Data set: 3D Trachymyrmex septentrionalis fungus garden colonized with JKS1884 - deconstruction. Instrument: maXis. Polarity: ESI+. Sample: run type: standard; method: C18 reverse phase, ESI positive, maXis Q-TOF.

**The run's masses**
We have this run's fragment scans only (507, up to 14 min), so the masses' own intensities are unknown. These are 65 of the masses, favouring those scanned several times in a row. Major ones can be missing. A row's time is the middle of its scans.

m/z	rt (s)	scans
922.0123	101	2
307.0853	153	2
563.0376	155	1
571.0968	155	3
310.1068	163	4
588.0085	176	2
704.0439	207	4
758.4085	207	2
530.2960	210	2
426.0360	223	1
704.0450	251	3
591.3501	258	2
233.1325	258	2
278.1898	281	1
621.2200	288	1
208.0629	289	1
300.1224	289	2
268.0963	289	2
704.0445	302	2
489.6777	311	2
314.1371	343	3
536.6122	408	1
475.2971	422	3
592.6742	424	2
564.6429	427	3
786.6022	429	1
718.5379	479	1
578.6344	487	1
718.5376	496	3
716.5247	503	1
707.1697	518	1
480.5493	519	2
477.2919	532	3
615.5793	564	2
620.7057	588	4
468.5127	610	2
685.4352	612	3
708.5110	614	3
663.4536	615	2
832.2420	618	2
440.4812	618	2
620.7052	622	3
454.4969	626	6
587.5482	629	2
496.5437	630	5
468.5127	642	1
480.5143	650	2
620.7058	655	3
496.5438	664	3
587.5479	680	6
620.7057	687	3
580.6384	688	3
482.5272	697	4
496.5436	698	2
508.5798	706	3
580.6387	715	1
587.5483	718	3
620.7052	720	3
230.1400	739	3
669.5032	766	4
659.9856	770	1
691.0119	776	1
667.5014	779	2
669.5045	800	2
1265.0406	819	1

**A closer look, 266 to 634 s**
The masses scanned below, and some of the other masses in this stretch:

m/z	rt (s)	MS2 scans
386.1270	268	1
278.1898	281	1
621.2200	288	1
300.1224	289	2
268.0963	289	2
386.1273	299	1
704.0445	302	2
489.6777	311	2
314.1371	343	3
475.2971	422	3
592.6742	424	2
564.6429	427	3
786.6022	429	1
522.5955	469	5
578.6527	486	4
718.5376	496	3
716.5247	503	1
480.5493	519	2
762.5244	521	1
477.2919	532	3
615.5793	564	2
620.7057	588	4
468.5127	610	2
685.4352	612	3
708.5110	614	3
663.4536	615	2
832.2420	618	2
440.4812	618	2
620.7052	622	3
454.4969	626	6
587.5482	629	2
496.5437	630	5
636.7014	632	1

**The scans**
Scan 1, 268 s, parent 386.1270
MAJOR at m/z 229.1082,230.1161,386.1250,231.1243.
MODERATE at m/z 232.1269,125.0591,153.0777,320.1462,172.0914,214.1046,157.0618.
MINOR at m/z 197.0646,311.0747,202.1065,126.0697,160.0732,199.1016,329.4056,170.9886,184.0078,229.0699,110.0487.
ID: Likely formula C18H19N5O3S ([M+H]+, ion C18H20N5O3S+).
Ranked candidates for C18H19N5O3S [M+H]+: Nc1ccc(S(=O)(=O)Nc2nc3ccccc3nc2N2CCOCC2)cc1 30%; something else 70%
Peak formulas, by exact mass: m/z 386.1250 C18H20N5O3S+ precursor; m/z 231.1243 C12H15N4O+; m/z 230.1161 C12H14N4O+•; m/z 229.1082 C12H13N4O+; m/z 199.1016 C8H15N4S+; m/z 172.0914 C7H14N3S+; m/z 157.0618 C6H9N2O3+; m/z 153.0777 C6H9N4O+; m/z 125.0591 C7H9O2+

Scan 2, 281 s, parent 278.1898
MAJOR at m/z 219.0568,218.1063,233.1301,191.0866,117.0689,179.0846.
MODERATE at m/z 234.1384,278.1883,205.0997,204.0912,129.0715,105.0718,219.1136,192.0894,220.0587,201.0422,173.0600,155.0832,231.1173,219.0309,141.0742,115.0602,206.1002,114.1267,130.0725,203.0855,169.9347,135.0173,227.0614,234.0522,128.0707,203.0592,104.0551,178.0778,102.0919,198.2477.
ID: Best ion formula, uncertain: C20H24N+. This spectrum alone may not be enough to confirm it. Some main peaks are unassigned, so the spectrum may be mixed.

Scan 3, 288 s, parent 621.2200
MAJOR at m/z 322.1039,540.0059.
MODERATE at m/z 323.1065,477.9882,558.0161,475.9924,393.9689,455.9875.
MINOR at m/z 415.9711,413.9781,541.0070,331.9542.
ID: Likely formula C17H17NO4 ([2M+Na]+, ion C34H34N2NaO8+). Another ion of the same compound would help confirm this.
Peak formulas, by exact mass: m/z 322.1039 C17H17NNaO4+

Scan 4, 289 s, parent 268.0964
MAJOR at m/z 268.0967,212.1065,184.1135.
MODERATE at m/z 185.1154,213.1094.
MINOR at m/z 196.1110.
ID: Ion formula C16H14NO3+; adduct and structure open. Class: Coumarins and derivatives. This scan alone may not settle the call.
Peak formulas, by exact mass: m/z 268.0967 C16H14NO3+ precursor; m/z 212.1065 C14H14NO+ (C2O2 lost); m/z 184.1135 C13H14N+ (C3O3 lost)

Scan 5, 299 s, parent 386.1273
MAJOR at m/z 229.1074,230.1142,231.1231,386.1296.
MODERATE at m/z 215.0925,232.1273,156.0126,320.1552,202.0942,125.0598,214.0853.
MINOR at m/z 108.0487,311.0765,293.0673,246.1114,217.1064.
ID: Ion formula C18H20N5O3S+; adduct and structure open. This scan alone may not settle the call.

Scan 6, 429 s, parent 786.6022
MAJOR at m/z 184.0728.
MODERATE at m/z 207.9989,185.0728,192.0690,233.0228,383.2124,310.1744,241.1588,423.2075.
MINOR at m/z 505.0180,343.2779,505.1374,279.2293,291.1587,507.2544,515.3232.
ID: phosphatidylcholine; PC 36:2; C44H84NO8P; [M+H]+.
Peak formulas, by exact mass: m/z 291.1587 C17H23O4+; m/z 241.1588 C17H21O+; m/z 184.0728 C5H15NO4P+

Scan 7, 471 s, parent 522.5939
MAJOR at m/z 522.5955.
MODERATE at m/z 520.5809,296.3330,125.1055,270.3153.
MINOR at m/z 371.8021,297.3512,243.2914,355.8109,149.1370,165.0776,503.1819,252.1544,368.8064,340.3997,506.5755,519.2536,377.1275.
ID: Ion formula C36H76N+; adduct and structure open. This scan alone may not settle the call.

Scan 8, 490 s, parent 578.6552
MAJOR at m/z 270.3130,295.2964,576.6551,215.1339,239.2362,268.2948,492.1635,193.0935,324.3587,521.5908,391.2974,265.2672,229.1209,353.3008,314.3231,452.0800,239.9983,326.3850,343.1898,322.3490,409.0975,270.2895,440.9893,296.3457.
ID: Best ion formula, uncertain: C40H84N+. This scan alone may not settle the call.

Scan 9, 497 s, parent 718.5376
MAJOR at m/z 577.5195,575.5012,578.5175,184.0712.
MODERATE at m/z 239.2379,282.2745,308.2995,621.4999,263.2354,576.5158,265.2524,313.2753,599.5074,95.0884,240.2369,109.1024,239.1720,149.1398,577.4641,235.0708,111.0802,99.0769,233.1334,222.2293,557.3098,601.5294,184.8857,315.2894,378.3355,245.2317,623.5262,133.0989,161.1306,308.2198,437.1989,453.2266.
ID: Ion formula C39H77NO8P+; adduct and structure open.
Peak formulas, by exact mass: m/z 621.4999 C38H70O4P+; m/z 578.5175 C36H68NO4+; m/z 577.5195 C37H69O4+; m/z 576.5158 C33H71NO4P+; m/z 575.5012 C37H67O4+; m/z 378.3355 C24H44NO2+; m/z 315.2894 C19H39O3+; m/z 313.2753 C19H37O3+; m/z 265.2524 C18H33O+; m/z 239.2379 C16H31O+; m/z 233.1334 C18H17+; m/z 111.0802 C7H11O+; m/z 109.1024 C8H13+

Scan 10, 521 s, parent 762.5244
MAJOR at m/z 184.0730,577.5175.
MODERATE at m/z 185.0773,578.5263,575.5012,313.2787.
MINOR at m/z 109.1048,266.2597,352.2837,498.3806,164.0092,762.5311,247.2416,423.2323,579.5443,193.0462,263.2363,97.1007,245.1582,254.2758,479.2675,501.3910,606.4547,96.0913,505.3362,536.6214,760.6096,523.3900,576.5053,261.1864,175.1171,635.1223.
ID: Fragments are those of a phosphatidylserine. Mass fits PS 34:1, C40H76NO10P, as [M+H]+. Only the total of carbons and double bonds is known.
Peak formulas, by exact mass: m/z 762.5311 C40H77NO10P+ precursor; m/z 578.5263 C33H73NO4P+; m/z 577.5175 C37H69O4+; m/z 575.5012 C37H67O4+; m/z 498.3806 C28H52NO6+; m/z 352.2837 C21H38NO3+; m/z 247.2416 C18H31+

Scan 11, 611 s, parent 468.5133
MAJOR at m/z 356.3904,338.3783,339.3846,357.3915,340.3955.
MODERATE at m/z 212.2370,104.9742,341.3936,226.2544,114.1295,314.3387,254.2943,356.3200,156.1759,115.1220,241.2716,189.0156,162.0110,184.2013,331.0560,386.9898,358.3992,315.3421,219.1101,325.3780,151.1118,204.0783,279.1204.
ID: Ion formula C31H66NO+; adduct and structure open.
Peak formulas, by exact mass: m/z 356.3904 C23H50NO+; m/z 340.3955 C23H50N+; m/z 338.3783 C23H48N+; m/z 226.2544 C15H32N+; m/z 212.2370 C14H30N+; m/z 156.1759 C10H22N+

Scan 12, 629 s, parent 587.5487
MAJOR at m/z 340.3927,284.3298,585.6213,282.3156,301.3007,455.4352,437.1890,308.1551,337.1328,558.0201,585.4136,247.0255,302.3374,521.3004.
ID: Best ion formula, uncertain: C36H72N2NaO2+. Another ion of the same compound would help confirm this.

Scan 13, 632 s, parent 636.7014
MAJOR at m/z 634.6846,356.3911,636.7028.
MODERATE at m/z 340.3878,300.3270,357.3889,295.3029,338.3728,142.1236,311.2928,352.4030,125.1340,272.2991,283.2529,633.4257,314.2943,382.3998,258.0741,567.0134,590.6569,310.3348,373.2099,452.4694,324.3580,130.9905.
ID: Best ion formula, uncertain: C43H90NO+.

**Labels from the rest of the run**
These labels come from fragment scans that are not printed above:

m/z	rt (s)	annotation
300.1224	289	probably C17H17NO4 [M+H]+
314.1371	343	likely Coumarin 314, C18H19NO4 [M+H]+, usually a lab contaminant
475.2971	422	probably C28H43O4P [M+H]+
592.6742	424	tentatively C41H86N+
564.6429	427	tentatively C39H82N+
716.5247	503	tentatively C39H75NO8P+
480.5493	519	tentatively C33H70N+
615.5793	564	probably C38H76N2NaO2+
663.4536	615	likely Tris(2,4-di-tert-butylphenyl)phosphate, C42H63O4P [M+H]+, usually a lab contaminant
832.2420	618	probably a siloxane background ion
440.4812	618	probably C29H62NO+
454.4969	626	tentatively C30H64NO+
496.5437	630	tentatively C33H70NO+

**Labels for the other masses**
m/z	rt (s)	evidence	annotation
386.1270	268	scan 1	probably C18H19N5O3S [M+H]+
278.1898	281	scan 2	tentatively C20H24N+ (the spectrum may be mixed)
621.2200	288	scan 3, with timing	probably [2M+Na]+ of the molecule that gives 300.1224 (C17H17NO4)
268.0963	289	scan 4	probably C16H14NO3+
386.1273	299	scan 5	probably C18H20N5O3S+
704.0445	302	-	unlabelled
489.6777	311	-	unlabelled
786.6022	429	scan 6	PC 36:2, C44H84NO8P [M+H]+
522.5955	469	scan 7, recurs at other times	probably C36H76N+ (perhaps background, or a peak's tail)
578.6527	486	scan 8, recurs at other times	tentatively C40H84N+ (perhaps background, or a peak's tail)
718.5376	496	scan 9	C39H77NO8P+
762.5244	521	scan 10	PS 34:1, C40H76NO10P [M+H]+
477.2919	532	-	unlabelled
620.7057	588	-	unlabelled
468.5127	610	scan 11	C31H66NO+
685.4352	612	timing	probably [M+Na]+ of the molecule that gives 663.4536 (likely Tris(2,4-di-tert-butylphenyl)phosphate), usually a lab contaminant
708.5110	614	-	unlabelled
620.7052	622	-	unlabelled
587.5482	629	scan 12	tentatively C36H72N2NaO2+
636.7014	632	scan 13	tentatively C43H90NO+

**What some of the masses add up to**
- At 289 s, 2 masses probably come from one molecule, C17H17NO4: 300.1224 [M+H]+ and 621.2200 [2M+Na]+.
- At 615 s, 2 masses probably come from one molecule, likely Tris(2,4-di-tert-butylphenyl)phosphate (C42H63O4P), usually a lab contaminant: 663.4536 [M+H]+ and 685.4352 [M+Na]+.